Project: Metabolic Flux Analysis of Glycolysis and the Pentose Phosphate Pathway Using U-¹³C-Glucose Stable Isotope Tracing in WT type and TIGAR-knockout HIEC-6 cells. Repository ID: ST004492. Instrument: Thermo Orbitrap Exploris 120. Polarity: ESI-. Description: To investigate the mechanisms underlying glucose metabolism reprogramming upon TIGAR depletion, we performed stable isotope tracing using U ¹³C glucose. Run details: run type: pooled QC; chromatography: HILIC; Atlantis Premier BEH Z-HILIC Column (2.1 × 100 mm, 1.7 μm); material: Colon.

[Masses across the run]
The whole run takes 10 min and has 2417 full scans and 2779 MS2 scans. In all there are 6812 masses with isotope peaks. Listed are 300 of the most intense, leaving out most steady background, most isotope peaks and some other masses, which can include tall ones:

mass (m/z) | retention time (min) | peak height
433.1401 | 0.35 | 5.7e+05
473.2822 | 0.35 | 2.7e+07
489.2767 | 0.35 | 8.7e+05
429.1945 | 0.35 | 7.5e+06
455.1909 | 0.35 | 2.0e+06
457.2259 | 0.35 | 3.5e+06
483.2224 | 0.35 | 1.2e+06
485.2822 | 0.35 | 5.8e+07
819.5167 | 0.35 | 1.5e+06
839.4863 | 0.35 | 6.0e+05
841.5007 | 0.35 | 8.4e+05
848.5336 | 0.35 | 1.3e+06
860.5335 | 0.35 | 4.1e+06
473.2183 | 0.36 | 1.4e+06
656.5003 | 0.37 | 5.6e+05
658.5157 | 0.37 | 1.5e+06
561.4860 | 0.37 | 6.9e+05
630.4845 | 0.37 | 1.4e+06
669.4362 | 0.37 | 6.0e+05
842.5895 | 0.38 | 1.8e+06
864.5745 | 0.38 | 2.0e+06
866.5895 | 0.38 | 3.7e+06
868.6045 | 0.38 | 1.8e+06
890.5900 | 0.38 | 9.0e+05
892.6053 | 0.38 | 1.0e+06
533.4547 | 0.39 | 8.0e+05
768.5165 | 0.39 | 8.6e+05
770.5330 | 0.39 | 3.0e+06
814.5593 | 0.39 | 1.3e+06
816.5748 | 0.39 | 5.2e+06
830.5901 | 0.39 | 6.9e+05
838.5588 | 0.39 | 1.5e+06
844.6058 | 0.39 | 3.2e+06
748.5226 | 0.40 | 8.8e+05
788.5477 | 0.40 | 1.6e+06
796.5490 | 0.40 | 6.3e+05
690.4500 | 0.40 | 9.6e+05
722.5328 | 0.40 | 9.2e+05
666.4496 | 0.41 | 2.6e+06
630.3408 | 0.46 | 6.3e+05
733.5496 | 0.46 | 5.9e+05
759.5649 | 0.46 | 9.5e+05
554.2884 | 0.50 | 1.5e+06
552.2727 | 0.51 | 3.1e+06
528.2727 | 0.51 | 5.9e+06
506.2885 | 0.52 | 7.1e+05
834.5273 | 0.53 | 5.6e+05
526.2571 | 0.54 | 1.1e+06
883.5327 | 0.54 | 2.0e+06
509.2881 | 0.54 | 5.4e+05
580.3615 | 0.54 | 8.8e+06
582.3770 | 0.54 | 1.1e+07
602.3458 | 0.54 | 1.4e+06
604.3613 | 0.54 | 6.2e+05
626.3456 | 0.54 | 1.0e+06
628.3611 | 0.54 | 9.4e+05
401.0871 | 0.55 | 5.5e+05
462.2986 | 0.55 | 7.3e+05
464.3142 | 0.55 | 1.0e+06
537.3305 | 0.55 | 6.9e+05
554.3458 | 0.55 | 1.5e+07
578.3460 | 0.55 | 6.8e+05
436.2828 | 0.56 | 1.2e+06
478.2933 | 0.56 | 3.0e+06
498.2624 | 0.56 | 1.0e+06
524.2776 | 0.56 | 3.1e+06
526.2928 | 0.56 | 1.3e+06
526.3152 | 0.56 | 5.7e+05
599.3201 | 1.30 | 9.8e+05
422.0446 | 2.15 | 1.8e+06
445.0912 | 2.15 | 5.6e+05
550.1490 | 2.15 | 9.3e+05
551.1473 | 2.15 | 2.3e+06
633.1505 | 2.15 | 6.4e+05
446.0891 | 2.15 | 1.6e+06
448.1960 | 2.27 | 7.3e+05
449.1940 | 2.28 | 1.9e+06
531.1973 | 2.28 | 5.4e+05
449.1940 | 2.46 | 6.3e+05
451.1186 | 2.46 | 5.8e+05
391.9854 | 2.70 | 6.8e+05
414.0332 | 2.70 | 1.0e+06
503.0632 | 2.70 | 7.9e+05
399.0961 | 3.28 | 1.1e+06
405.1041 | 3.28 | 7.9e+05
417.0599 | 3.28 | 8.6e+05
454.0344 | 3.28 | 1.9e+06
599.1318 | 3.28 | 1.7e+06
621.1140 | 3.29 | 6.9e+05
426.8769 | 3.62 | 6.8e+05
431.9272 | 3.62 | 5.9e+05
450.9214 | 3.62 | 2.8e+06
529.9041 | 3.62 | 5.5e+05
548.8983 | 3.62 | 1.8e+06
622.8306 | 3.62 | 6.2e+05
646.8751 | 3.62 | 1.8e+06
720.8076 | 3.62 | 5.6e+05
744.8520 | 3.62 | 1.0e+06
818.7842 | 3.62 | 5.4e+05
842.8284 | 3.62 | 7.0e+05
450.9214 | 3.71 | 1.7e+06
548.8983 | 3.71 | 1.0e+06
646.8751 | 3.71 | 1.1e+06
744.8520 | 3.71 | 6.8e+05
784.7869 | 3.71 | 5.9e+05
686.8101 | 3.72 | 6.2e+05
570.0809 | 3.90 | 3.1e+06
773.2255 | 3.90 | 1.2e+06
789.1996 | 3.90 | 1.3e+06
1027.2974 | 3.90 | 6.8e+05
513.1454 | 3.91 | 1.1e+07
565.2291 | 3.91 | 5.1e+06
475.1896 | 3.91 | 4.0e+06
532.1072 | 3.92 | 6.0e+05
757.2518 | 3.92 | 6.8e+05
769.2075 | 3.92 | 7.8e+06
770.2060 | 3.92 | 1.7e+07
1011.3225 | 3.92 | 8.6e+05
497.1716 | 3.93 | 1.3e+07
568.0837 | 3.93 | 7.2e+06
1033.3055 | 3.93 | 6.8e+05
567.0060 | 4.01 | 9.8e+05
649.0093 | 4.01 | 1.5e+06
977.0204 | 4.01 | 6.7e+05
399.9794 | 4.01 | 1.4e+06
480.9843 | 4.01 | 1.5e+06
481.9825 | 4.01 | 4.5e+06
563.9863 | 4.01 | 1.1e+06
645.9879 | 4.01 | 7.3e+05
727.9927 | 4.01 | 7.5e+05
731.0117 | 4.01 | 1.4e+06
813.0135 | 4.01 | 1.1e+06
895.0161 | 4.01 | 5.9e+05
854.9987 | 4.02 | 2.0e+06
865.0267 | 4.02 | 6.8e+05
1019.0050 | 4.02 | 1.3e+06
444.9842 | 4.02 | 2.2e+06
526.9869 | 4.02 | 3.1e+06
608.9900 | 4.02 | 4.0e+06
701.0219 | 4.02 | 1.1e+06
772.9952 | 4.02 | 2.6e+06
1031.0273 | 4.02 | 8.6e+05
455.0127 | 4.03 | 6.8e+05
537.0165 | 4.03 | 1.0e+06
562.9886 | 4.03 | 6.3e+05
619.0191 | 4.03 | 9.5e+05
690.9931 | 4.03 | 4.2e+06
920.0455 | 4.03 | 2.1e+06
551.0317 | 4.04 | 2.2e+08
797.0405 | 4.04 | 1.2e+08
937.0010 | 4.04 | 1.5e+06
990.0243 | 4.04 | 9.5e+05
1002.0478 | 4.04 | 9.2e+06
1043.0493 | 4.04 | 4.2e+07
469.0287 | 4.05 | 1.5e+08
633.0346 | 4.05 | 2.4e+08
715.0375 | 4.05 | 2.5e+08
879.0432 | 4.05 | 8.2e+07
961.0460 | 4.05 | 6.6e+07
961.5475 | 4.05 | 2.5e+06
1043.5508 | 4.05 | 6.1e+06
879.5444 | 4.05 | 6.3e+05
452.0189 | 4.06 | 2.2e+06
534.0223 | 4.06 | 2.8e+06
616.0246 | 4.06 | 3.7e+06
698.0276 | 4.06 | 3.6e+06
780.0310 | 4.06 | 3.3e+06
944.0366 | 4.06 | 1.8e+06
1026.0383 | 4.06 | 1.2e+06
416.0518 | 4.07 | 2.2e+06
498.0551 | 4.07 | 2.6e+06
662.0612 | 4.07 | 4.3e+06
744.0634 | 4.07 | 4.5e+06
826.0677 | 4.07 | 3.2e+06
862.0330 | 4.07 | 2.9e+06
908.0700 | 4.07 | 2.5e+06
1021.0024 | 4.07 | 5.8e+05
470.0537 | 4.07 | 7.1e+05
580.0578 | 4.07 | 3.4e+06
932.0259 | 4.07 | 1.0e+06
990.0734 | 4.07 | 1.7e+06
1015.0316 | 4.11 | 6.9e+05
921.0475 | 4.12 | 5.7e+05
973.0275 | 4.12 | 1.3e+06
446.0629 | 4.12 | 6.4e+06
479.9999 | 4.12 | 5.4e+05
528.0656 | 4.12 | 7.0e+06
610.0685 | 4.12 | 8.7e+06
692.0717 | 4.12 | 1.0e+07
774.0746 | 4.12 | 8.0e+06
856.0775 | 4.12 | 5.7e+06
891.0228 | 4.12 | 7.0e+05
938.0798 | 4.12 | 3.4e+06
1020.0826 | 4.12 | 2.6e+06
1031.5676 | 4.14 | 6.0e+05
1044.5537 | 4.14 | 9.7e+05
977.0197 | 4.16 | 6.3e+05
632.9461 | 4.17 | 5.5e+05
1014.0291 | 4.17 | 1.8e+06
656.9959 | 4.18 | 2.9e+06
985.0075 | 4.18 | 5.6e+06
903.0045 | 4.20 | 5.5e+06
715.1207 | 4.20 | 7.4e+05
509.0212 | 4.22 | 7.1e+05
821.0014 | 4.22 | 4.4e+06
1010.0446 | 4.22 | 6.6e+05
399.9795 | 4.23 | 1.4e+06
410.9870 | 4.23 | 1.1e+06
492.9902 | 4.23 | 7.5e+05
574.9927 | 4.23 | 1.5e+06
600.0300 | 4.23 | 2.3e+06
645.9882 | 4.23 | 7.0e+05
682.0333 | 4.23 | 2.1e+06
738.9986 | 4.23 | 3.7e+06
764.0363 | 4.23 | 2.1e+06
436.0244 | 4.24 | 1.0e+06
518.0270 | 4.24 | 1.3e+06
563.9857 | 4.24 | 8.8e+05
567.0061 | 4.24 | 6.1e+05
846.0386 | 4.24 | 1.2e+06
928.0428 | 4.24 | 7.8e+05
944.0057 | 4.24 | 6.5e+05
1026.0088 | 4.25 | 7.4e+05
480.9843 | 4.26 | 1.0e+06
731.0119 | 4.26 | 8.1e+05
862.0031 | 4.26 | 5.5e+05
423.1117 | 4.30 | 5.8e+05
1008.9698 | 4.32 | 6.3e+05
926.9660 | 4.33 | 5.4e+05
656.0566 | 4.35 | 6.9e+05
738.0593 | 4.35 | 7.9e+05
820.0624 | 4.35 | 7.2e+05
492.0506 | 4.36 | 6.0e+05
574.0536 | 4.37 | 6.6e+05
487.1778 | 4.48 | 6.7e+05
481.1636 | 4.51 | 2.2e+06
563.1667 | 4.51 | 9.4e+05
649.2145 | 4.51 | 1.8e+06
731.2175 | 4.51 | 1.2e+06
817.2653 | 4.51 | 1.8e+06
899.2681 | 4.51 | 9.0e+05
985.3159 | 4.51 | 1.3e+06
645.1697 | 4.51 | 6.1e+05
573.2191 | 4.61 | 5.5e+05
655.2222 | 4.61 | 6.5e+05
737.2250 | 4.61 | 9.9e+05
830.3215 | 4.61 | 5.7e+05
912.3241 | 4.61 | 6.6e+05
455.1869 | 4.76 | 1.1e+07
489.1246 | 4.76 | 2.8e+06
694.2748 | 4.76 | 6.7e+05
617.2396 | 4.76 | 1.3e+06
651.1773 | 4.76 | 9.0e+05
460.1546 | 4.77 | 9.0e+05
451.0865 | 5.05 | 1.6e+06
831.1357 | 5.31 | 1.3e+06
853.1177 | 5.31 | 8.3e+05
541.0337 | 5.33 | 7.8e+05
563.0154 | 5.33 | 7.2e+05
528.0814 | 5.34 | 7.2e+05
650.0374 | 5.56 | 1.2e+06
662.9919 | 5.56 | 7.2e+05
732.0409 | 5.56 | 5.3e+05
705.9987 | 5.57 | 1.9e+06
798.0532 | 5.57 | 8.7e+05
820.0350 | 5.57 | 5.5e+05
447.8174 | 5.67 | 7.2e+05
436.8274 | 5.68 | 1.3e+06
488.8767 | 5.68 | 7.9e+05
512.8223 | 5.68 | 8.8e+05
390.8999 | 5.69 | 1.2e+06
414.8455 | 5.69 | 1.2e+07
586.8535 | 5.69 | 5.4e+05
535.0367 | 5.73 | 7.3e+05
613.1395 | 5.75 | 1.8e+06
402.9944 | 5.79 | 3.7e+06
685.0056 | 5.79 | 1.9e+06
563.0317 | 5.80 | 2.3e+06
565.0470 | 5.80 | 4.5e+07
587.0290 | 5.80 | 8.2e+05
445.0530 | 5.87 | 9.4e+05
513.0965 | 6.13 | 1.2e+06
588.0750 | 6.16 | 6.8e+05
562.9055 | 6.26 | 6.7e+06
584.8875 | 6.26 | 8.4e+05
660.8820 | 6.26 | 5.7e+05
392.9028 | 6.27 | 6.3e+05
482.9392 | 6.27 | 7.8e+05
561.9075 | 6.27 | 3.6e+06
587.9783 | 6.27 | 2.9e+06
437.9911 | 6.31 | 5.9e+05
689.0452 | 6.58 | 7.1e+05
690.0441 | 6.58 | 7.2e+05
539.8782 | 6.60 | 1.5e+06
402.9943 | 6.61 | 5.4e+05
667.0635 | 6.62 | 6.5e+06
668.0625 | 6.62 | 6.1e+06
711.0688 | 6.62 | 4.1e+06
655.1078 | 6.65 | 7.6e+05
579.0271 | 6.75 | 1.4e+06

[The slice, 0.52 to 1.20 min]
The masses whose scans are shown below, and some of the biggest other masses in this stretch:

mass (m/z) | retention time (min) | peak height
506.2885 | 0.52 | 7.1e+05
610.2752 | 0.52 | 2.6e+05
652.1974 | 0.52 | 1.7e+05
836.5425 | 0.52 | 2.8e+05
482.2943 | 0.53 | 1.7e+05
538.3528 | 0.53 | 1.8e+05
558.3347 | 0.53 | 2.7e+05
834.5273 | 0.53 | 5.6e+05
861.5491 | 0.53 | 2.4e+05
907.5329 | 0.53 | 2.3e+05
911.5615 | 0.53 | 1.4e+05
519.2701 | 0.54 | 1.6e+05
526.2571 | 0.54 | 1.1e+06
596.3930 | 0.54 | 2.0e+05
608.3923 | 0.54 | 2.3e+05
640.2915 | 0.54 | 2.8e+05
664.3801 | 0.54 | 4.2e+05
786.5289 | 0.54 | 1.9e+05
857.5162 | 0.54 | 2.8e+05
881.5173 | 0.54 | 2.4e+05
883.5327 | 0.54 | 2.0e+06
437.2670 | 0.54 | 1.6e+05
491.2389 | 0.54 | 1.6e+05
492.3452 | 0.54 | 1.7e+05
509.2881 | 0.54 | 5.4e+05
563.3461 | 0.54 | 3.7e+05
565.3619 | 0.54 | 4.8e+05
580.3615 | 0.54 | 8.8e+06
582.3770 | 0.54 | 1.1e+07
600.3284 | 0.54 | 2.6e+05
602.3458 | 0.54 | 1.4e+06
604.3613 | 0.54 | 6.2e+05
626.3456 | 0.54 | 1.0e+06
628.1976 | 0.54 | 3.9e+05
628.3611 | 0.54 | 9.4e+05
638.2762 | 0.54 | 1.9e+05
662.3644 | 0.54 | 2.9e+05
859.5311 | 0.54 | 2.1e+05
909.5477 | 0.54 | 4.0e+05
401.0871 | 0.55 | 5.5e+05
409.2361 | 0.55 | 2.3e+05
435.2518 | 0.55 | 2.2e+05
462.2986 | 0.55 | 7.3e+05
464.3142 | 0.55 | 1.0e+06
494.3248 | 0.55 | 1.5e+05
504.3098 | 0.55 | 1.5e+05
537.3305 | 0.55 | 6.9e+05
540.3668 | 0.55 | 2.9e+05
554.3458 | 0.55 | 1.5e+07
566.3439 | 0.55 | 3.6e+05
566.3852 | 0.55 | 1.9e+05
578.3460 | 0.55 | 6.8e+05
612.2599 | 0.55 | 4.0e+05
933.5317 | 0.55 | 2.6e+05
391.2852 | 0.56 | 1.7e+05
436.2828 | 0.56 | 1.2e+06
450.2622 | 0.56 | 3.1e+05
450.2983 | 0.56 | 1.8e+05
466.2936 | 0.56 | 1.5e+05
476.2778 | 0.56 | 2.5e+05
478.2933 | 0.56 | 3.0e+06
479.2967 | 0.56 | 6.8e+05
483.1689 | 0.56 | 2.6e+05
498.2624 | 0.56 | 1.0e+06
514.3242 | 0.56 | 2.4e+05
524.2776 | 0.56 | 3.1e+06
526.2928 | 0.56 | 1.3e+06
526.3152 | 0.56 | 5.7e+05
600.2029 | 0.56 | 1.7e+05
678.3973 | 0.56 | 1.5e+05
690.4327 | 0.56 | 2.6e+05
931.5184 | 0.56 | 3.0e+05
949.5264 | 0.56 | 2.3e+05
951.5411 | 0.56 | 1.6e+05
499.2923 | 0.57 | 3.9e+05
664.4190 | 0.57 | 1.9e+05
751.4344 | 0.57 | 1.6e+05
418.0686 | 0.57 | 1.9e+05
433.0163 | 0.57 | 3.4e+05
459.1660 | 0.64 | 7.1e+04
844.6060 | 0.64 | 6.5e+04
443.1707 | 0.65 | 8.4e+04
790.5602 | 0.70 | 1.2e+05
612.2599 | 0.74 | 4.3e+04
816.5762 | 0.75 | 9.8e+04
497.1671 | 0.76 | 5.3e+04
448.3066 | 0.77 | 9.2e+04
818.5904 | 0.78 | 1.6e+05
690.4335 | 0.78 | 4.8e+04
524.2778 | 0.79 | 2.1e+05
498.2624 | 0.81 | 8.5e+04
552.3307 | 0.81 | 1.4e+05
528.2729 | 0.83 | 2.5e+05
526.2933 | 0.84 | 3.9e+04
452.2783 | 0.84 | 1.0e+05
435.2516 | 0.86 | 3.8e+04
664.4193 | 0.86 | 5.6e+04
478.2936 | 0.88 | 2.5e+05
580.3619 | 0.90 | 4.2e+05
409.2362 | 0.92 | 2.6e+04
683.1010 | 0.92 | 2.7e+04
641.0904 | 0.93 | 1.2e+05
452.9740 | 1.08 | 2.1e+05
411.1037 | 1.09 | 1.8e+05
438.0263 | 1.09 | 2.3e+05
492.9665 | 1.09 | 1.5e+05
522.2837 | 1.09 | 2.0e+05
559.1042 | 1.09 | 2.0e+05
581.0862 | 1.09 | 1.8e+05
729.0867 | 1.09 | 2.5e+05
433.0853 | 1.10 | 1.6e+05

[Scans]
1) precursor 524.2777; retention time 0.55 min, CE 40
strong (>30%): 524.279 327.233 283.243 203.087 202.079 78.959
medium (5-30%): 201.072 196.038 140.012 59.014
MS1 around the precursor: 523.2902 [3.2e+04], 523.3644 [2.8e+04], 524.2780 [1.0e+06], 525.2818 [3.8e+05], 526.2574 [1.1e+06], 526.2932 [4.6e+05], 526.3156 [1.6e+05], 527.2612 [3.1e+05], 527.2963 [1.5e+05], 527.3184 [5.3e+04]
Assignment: Level 3: LPE 22:6 | C27H44NO7P | [M-H]-. The chain is known only by its carbons and double bonds.
Peak assignments: 524.279 C27H43NO7P- precursor; 327.233 C22H31O2-; 283.243 C21H31-; 196.038 C5H11NO5P-; 140.012 C2H7NO4P-; 78.959 O3P-; 59.014 C2H3O2-

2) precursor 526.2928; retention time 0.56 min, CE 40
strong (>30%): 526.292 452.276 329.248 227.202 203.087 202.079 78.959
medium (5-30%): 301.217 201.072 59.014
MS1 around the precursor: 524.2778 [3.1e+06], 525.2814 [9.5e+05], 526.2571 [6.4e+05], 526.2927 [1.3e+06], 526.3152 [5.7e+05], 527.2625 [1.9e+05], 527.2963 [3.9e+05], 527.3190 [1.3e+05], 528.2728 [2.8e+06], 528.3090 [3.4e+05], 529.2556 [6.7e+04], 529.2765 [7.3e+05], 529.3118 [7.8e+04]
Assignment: [M-H]- of LPE 22:5, C27H46NO7P (rule-based lipid annotation).
Peak assignments: 526.292 C27H45NO7P- precursor; 329.248 C22H33O2-; 301.217 C20H29O2-; 227.202 C14H27O2-; 78.959 O3P-; 59.014 C2H3O2-

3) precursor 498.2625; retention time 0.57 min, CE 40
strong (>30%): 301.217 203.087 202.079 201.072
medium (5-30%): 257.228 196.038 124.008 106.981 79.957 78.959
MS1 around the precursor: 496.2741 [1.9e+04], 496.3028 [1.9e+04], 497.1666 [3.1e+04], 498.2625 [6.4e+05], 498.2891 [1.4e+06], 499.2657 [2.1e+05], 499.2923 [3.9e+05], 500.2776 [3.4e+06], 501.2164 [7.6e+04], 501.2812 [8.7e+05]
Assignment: Tentatively the lipid LPE 20:5 (C25H42NO7P, [M-H]-). Estimated probability 0.68. The spectrum may be mixed.
Peak assignments: 301.217 C20H29O2-; 257.228 C19H29-; 196.038 C5H11NO5P-; 78.959 O3P-

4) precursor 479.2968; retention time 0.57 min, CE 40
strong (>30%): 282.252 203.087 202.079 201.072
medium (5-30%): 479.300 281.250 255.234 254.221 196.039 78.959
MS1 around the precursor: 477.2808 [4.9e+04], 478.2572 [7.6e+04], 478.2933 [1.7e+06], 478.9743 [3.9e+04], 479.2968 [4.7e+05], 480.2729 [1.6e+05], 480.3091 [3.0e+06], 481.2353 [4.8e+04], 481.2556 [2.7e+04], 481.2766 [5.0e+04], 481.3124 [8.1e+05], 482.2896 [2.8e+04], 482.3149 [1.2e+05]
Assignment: Probably LPE 18:1, C23H46NO7P, as [M-H]-. What was isolated is the M+1 isotope of that ion. Estimated probability 0.90.

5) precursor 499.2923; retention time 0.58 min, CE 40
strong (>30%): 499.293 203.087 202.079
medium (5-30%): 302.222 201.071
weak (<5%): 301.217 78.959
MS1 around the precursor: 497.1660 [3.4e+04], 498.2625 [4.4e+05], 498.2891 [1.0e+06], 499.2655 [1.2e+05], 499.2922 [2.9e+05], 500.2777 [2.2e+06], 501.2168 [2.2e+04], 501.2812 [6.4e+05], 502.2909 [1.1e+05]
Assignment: Candidate ion formulas, none certain: C27H39N4O5-, score 0.27. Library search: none.

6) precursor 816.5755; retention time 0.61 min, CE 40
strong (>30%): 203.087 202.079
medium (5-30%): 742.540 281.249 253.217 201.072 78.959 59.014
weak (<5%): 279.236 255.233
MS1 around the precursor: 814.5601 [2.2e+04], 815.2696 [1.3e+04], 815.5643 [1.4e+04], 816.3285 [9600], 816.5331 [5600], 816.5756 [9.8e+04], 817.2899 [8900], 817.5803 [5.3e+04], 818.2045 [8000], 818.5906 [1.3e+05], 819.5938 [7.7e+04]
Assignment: C44H83NO10P-; most likely C42H80NO8P as [M+CH3COO]-. No structure assigned. Estimated probability 0.95. Likely class: Glycerophospholipids.
Peak assignments: 742.540 C41H77NO8P- (C3H6O2 lost); 281.249 C18H33O2-; 255.233 C16H31O2-; 253.217 C16H29O2-; 78.959 O3P-; 59.014 C2H3O2-

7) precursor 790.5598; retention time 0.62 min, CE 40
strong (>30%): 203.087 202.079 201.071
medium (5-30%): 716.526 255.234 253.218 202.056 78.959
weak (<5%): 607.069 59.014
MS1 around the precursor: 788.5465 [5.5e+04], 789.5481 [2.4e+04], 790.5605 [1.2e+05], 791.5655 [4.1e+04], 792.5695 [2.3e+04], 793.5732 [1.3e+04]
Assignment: [M+CH3COO]- of PC 32:1, C40H78NO8P. Estimated probability 0.94.
Peak assignments: 716.526 C39H75NO8P- (C3H6O2 lost); 255.234 C16H31O2-; 253.218 C16H29O2-; 78.959 O3P-

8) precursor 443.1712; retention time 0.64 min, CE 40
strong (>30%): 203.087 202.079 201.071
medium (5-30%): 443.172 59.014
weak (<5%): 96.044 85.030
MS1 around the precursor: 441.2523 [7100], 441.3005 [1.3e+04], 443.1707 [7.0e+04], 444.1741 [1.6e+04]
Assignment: C24H27O8- fits the precursor's mass; [M-H]- of C24H28O8. Structure not assigned.
Peak assignments: 443.172 C24H27O8- precursor; 59.014 C2H3O2-

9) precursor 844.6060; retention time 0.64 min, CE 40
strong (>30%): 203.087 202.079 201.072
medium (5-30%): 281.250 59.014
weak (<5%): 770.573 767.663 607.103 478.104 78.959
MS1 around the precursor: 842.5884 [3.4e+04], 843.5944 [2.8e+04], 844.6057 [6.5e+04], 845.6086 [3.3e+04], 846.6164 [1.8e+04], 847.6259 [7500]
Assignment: [M+CH3COO]- of PC 36:2, C44H84NO8P. Estimated probability 0.94.
Peak assignments: 770.573 C43H81NO8P- (C3H6O2 lost); 281.250 C18H33O2-; 78.959 O3P-; 59.014 C2H3O2-

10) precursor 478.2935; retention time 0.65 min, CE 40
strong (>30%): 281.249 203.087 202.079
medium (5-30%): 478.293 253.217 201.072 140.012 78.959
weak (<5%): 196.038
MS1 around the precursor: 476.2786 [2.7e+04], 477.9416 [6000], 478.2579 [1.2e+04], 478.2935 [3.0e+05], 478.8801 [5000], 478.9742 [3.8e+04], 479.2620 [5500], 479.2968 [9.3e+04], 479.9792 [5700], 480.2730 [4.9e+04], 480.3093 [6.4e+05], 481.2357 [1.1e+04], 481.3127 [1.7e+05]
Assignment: lysophosphatidylethanolamine; LPE 18:1; C23H46NO7P; [M-H]-.
Peak assignments: 478.293 C23H45NO7P- precursor; 281.249 C18H33O2-; 253.217 C16H29O2-; 196.038 C5H11NO5P-; 140.012 C2H7NO4P-; 78.959 O3P-

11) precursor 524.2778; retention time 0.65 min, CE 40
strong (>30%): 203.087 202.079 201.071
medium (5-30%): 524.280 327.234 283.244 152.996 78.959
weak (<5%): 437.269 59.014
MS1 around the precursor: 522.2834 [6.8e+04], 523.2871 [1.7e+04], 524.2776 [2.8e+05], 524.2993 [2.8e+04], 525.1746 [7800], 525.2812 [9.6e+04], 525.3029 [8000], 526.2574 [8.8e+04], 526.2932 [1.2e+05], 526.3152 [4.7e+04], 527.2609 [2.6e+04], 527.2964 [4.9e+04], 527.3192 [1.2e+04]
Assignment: Lipid: LPE 22:6 (C27H44NO7P, [M-H]-).
Peak assignments: 524.280 C27H43NO7P- precursor; 327.234 C22H31O2-; 283.244 C21H31-; 152.996 C3H6O5P-; 78.959 O3P-

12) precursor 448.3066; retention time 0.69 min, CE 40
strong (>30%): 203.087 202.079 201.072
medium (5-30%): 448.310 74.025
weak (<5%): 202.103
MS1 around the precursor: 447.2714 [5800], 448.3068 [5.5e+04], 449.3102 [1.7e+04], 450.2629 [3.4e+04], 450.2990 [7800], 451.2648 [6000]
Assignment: Level 4: C26H43NO5 | [M-H]-.
Peak assignments: 448.310 C26H42NO5- precursor; 74.025 C2H4NO2-

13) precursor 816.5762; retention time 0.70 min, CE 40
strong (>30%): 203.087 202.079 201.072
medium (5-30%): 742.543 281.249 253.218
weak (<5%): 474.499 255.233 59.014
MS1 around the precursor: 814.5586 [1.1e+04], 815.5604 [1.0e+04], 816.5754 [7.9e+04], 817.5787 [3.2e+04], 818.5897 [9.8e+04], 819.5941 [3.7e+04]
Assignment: [M+CH3COO]- of PC 34:2, C42H80NO8P. Estimated probability 0.96.
Peak assignments: 281.249 C18H33O2-; 253.218 C16H29O2-

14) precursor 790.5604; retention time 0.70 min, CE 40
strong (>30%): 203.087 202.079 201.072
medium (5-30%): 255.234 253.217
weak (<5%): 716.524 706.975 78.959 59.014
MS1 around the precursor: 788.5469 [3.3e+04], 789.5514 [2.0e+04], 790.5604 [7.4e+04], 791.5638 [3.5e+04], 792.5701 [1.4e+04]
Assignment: [M+CH3COO]- of PC 32:1, C40H78NO8P. Estimated probability 0.94.
Peak assignments: 255.234 C16H31O2-; 253.217 C16H29O2-; 78.959 O3P-

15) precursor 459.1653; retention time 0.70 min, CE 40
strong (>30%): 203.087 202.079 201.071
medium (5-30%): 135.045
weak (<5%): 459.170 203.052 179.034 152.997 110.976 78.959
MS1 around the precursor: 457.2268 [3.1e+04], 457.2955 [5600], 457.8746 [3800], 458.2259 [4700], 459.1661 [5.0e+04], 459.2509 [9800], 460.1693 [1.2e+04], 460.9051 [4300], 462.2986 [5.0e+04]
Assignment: Candidate ion formulas, none certain: C18H28N4O8P-, score 0.09. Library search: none.

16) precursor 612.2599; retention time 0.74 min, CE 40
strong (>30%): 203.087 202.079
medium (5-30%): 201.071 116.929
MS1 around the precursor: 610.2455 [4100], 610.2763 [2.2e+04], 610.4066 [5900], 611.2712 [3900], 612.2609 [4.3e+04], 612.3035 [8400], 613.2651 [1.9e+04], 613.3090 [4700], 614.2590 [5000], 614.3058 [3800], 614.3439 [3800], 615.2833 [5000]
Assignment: Candidate ion formulas, none certain: C36H38NO8-, score 0.85. The first would be C36H39NO8 as [M-H]-. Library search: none.

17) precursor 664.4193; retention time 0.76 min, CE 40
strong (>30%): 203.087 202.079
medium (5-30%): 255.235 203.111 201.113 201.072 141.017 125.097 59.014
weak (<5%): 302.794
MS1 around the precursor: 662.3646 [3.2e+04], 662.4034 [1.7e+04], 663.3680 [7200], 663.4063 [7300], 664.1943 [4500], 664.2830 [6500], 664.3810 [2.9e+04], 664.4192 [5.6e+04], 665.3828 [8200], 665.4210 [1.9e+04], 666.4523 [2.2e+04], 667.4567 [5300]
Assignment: Tentatively the lipid PC 25:1;O2 (C33H64NO10P, [M-H]-). Estimated probability 0.68.
Peak assignments: 201.113 C10H17O4-; 125.097 C8H13O-; 59.014 C2H3O2-

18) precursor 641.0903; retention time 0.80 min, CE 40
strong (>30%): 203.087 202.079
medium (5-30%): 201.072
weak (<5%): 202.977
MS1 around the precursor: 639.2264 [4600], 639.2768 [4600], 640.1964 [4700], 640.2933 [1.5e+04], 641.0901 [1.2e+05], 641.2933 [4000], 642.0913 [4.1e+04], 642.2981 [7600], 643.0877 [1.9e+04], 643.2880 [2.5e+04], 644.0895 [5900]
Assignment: Candidate ion formulas, none certain: C29H25N2O11S2-, score 0.26. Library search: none.

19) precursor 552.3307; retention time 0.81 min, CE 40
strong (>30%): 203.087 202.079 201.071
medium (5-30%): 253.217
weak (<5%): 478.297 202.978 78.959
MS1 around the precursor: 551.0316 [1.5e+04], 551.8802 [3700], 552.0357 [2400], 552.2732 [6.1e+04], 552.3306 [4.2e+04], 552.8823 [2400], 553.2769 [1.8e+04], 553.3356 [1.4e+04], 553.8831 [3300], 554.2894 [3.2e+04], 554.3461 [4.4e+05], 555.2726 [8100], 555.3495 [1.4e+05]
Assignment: Best ion formula, uncertain: C26H51NO9P-. Estimated probability 0.78. Likely class: Glycerophospholipids. The spectrum may be mixed.
Peak assignments: 253.217 C16H29O2-; 78.959 O3P-

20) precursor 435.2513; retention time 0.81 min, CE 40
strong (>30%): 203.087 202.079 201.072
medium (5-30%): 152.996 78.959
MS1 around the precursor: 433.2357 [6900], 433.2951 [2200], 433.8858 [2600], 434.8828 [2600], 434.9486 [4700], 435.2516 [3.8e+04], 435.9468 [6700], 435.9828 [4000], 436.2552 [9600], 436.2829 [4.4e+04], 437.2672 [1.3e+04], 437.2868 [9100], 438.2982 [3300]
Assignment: Candidate ion formulas, none certain: C21H40O7P-, score 0.87. The first would be C21H41O7P as [M-H]-. If C21H40O7P-: fragments: 152.996 C3H6O5P-, 78.959 O3P-. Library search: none.

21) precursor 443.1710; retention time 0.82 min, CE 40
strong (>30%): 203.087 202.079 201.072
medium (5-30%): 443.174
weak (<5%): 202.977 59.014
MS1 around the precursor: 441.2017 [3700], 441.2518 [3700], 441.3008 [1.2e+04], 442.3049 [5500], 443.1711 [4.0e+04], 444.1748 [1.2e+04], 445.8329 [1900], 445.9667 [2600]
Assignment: Formula C24H28O8 ([M-H]-), rings plus double bonds: 11. No structure assigned.

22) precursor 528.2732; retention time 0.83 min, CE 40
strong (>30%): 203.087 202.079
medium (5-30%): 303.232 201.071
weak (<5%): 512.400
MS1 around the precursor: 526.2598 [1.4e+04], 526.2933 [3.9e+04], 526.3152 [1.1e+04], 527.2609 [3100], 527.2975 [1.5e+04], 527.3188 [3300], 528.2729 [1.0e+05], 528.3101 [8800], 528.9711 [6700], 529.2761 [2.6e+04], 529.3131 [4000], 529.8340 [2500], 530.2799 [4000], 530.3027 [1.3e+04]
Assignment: Best ion formula, uncertain: C26H43NO8P-. Estimated probability 0.66.
Possible structures for C26H44NO8P [M-H]- (probability): CCCCCC=CCC=CCC=CCC=CCCCC(=O)OC(COC=O)COP(=O)(O)OCCN (in silico): 0.13; CCCCCC=CCC=CCC=CCC=CCCCC(=O)OCC(COP(=O)(O)OCCN)OC=O (in silico): 0.03; other: 0.84

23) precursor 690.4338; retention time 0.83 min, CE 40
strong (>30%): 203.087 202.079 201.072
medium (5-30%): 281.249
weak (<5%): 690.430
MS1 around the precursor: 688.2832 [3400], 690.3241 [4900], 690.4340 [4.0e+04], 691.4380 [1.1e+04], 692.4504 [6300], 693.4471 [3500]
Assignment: Candidate ion formulas, none certain: C37H60N3O9-, score 0.27. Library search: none.

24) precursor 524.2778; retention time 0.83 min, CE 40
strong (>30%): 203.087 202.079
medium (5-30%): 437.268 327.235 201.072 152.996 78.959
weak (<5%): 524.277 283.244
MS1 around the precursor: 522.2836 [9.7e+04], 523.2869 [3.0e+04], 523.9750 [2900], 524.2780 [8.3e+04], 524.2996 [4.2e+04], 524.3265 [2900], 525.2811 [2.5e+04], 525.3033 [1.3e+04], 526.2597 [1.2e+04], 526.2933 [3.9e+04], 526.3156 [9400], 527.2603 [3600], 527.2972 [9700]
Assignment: Best ion formula, uncertain: C27H43NO7P-. Estimated probability 0.57. Likely class: Glycerophospholipids.
Peak assignments: 524.277 C27H43NO7P- precursor; 152.996 C3H6O5P-; 78.959 O3P-

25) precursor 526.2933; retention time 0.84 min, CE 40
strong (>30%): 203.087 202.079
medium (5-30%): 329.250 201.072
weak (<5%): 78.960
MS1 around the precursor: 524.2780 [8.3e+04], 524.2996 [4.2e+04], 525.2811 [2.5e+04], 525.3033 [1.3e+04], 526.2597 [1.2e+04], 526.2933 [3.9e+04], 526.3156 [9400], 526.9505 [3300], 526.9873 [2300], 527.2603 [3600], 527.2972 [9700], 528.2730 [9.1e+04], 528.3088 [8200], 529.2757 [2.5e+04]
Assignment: Candidate ion formulas, none certain: C27H45NO7P-, score 0.89. The first would be C27H46NO7P as [M-H]-. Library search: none.

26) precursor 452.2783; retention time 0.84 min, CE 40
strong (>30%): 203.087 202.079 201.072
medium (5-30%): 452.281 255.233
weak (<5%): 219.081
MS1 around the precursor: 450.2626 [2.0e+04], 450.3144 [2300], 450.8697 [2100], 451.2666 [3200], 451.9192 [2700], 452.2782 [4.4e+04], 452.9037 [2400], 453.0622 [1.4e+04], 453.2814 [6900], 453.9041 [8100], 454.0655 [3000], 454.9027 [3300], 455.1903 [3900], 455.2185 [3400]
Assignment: C21H43NO7P-; most likely C21H44NO7P as [M-H]-. No structure assigned. Estimated probability 0.95. Likely class: Glycerophospholipids.
Peak assignments: 452.281 C21H43NO7P- precursor; 255.233 C16H31O2-

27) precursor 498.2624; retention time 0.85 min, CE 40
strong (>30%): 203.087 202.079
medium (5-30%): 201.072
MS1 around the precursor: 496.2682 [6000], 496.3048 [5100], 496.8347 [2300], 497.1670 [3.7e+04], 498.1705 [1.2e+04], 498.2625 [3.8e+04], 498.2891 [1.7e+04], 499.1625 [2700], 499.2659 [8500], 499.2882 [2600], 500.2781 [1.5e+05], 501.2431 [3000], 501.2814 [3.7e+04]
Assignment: Candidate ion formulas, none certain: C25H41NO7P-, score 0.83. The first would be C25H42NO7P as [M-H]-. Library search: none.

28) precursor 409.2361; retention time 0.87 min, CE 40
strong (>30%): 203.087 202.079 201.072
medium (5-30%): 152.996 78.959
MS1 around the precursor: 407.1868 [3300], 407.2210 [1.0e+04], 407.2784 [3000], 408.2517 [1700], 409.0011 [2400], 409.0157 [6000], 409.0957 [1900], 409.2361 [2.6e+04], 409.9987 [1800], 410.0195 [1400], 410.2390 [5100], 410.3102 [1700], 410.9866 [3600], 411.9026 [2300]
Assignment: Composition C19H38O7P-; not identified further.

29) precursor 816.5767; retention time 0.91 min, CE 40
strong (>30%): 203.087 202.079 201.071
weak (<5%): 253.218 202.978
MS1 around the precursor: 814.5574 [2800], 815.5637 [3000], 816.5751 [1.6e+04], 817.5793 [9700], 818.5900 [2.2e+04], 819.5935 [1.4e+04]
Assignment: [M+CH3COO]- of PC 34:2, C42H80NO8P. Estimated probability 0.96.

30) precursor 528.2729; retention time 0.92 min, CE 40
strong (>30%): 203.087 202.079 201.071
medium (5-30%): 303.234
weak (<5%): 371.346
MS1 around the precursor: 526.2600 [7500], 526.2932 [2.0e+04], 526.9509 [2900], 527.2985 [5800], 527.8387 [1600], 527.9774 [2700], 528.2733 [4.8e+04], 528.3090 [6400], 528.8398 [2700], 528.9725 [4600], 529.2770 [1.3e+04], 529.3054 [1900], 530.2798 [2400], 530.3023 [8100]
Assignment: Best ion formula, uncertain: C26H43NO8P-. Estimated probability 0.66.
Possible structures for C26H44NO8P [M-H]- (probability): CCCCCC=CCC=CCC=CCC=CCCCC(=O)OC(COC=O)COP(=O)(O)OCCN (in silico): 0.13; CCCCCC=CCC=CCC=CCC=CCCCC(=O)OCC(COP(=O)(O)OCCN)OC=O (in silico): 0.03; other: 0.84
Peak assignments: 303.234 C20H31O2-

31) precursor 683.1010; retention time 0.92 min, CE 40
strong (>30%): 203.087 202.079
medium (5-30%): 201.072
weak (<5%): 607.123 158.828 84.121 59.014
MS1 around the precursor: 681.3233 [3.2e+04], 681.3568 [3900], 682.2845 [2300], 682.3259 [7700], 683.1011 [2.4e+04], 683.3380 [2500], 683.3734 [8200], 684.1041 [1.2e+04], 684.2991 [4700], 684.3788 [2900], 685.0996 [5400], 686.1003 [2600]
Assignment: Candidate ion formulas, none certain: C28H28O18P-, score 0.41. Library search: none.

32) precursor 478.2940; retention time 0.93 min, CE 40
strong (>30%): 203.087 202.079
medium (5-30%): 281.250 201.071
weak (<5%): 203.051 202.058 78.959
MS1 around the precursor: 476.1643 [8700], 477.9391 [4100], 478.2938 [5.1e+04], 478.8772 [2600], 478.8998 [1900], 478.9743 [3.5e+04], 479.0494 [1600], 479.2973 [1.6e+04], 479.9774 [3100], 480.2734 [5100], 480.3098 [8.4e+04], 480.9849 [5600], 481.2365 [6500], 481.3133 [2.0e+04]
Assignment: Best ion formula, uncertain: C23H45NO7P-. Estimated probability 0.66. Likely class: Glycerophospholipids.
Peak assignments: 281.250 C18H33O2-

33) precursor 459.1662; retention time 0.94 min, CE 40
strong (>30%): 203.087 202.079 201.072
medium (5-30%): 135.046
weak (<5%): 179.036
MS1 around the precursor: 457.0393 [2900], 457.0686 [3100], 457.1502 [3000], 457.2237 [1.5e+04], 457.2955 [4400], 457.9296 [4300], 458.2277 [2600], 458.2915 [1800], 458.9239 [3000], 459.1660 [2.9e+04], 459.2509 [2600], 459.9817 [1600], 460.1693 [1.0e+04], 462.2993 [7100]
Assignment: Formula C24H28O9 ([M-H]-), rings plus double bonds: 11. No structure assigned.
Peak assignments: 179.036 C9H7O4-; 135.046 C8H7O2-

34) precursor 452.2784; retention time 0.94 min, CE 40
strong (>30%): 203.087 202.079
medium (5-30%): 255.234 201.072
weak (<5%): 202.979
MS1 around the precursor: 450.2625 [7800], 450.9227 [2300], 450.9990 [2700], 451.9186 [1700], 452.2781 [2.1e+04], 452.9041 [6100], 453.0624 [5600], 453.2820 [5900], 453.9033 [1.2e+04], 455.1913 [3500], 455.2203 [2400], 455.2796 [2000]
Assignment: C21H43NO7P-; most likely C21H44NO7P as [M-H]-. No structure assigned. Estimated probability 0.93. Likely class: Glycerophospholipids.

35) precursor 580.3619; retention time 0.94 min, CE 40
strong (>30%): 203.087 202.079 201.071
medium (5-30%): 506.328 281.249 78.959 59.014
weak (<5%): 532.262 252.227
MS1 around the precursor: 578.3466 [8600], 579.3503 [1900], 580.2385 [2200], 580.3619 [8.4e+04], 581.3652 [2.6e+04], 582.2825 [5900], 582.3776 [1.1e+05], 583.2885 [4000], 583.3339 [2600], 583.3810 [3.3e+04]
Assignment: Tentatively the lipid LPC 18:1 (C26H52NO7P, [M+CH3COO]-). Estimated probability 0.57.
Peak assignments: 281.249 C18H33O2-; 78.959 O3P-; 59.014 C2H3O2-

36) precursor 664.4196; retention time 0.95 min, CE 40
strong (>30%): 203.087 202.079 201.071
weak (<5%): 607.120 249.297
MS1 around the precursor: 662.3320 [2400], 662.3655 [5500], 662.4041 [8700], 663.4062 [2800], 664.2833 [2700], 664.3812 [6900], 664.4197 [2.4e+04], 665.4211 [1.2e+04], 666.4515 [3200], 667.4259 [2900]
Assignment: Tentatively the lipid PC 25:1;O2 (C33H64NO10P, [M-H]-). Estimated probability 0.67.

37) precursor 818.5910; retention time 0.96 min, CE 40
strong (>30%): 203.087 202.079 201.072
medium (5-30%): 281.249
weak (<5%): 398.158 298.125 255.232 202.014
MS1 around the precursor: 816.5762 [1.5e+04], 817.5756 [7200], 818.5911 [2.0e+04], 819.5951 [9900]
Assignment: Best ion formula, uncertain: C44H85NO10P-. Estimated probability 0.51. Likely class: Glycerophospholipids.
Peak assignments: 281.249 C18H33O2-

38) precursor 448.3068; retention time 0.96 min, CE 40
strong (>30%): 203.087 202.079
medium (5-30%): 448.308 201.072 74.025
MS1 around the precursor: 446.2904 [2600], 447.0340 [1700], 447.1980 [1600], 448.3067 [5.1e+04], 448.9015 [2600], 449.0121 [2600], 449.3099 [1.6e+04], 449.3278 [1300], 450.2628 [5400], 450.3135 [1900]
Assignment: Low-mass fragments fit 74.025 C2H4NO2-. Candidate ion formulas, none certain: C26H42NO5-, score 0.86. The first would be C26H43NO5 as [M-H]-. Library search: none.

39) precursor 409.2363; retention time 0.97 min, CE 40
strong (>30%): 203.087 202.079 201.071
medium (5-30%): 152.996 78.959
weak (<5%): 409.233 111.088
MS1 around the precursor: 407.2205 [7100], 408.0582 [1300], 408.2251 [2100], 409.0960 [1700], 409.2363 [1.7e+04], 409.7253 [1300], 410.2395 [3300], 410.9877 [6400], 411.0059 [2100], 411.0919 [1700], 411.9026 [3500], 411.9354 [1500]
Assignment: Composition C19H38O7P-; not identified further.

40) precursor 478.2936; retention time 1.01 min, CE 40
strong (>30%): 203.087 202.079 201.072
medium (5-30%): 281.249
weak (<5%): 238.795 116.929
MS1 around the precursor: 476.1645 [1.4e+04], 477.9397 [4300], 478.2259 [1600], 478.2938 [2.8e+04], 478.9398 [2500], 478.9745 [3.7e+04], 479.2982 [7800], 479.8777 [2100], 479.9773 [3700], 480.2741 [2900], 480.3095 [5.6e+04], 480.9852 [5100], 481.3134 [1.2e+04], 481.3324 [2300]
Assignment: Best ion formula, uncertain: C23H45NO7P-. Estimated probability 0.66. Likely class: Glycerophospholipids.
Peak assignments: 281.249 C18H33O2-

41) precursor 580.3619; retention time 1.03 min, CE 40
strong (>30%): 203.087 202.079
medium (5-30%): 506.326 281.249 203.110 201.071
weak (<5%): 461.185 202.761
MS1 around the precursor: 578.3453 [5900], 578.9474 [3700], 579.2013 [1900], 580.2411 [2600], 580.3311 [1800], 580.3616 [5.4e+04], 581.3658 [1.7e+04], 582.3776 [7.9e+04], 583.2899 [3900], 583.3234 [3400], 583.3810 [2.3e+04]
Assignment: Composition C28H55NO9P-; not identified further. Estimated probability 0.99. Likely class: Glycerophospholipids.
Peak assignments: 506.326 C25H49NO7P- (C3H6O2 lost); 281.249 C18H33O2-

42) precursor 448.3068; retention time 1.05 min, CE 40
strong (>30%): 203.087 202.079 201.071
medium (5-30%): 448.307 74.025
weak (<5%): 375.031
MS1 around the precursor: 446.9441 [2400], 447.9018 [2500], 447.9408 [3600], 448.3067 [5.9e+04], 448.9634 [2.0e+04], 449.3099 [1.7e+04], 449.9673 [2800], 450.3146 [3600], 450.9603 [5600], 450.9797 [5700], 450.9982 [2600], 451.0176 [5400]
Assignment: Formula only (level 4): C26H43NO5, [M-H]-.
Peak assignments: 448.307 C26H42NO5- precursor; 74.025 C2H4NO2-

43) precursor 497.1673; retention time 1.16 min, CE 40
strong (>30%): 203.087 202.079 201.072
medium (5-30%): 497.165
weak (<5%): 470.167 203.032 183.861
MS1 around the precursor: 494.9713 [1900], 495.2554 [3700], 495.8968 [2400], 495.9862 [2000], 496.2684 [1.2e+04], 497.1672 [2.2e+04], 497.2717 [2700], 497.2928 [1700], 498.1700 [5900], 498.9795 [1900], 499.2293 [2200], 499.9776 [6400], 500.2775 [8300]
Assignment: Candidate ion formulas, none certain: C23H29O12-, score 0.44; C24H25N4O8-, score 0.14. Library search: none.

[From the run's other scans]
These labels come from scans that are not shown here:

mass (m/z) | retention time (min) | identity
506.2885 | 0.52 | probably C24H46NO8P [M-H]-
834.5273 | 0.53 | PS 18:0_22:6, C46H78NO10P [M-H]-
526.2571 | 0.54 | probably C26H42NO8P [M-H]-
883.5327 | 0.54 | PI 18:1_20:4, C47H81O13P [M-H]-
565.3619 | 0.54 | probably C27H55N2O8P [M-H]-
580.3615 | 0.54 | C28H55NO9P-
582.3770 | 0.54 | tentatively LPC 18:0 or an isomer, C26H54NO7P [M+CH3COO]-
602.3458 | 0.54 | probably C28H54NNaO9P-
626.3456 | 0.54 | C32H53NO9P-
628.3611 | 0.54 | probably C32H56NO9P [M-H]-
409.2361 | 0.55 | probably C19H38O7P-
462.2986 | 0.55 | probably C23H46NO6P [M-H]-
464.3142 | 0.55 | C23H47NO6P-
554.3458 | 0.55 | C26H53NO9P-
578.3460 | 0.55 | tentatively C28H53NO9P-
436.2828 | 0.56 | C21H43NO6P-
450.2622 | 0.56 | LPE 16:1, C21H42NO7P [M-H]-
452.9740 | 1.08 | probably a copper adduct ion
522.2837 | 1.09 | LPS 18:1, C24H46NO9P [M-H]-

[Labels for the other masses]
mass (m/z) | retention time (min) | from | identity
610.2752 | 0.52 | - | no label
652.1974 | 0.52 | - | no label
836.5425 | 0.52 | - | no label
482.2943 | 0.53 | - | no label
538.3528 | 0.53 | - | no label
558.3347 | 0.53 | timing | probably [M+Cl]- of the molecule that gives 582.3770 (tentatively LPC 18:0 or an isomer)
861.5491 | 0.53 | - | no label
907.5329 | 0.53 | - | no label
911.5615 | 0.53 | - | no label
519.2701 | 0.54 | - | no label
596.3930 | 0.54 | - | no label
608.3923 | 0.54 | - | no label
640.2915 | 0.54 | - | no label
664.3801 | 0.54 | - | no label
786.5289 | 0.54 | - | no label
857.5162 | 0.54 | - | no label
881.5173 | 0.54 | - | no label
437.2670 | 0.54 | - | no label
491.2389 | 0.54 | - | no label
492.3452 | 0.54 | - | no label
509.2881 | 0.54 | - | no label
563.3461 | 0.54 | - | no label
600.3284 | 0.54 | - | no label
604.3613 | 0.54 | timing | probably [M-H+CH3COONa]- of the molecule that gives 582.3770 (tentatively LPC 18:0 or an isomer)
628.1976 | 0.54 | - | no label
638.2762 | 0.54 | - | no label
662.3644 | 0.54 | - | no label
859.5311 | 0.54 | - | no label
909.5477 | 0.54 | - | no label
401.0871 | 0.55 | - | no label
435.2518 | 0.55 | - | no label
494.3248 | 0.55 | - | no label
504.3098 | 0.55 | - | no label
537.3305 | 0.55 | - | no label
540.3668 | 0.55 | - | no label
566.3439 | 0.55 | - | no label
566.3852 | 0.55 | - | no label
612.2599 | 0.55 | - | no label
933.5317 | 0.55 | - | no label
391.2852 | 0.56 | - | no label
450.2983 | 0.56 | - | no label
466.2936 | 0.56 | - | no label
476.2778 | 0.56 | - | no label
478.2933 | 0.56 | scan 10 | LPE 18:1, C23H46NO7P [M-H]-
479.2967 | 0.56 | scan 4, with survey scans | probably an isotope peak of 478.2933
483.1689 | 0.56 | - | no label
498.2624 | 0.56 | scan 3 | tentatively LPE 20:5, C25H42NO7P [M-H]- (the spectrum may be mixed)
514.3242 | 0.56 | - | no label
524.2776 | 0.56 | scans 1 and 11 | LPE 22:6, C27H44NO7P [M-H]-
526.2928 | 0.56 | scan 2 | LPE 22:5, C27H46NO7P [M-H]-
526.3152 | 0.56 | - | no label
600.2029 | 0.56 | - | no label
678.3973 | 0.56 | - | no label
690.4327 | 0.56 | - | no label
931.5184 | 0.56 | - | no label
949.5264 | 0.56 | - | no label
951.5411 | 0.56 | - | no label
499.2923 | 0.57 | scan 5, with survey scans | probably an isotope peak of 498.2891
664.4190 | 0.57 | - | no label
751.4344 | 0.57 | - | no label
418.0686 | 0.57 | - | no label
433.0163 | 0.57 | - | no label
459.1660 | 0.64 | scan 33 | probably C24H28O9 [M-H]-
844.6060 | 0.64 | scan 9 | PC 36:2, C44H84NO8P [M+CH3COO]-
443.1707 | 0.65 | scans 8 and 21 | probably C24H28O8 [M-H]-
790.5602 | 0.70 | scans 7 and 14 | PC 32:1, C40H78NO8P [M+CH3COO]-
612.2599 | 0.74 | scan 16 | no label
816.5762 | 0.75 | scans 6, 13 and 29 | PC 34:2, C42H80NO8P [M+CH3COO]-
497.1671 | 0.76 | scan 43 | no label
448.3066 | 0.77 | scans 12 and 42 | probably C26H43NO5 [M-H]-
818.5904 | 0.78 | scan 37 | tentatively C44H85NO10P-
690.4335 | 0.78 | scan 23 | no label
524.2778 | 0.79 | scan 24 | tentatively C27H43NO7P-
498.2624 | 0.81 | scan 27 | no label
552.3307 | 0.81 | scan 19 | tentatively C26H51NO9P- (the spectrum may be mixed)
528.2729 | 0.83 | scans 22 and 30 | tentatively C26H43NO8P-
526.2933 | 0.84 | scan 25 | no label
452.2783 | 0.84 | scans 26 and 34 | probably C21H44NO7P [M-H]-
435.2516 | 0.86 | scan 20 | no label
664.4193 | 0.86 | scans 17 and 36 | tentatively PC 25:1;O2, C33H64NO10P [M-H]-
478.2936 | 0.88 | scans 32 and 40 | tentatively C23H45NO7P-
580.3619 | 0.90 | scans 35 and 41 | tentatively LPC 18:1, C26H52NO7P [M+CH3COO]-
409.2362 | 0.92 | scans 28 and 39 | probably C19H38O7P-
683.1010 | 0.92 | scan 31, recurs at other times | no label (perhaps background, or a peak's tail)
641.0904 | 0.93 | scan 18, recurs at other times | no label (perhaps background, or a peak's tail)
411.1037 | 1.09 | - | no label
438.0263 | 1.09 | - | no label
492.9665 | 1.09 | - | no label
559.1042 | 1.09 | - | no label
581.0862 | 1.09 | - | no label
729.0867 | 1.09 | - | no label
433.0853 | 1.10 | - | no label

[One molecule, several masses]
- At 0.54 min, 3 masses probably come from one molecule, tentatively LPC 18:0 or an isomer (C26H54NO7P): 582.3770 [M+CH3COO]-, 558.3347 [M+Cl]- and 604.3613 [M-H+CH3COONa]-.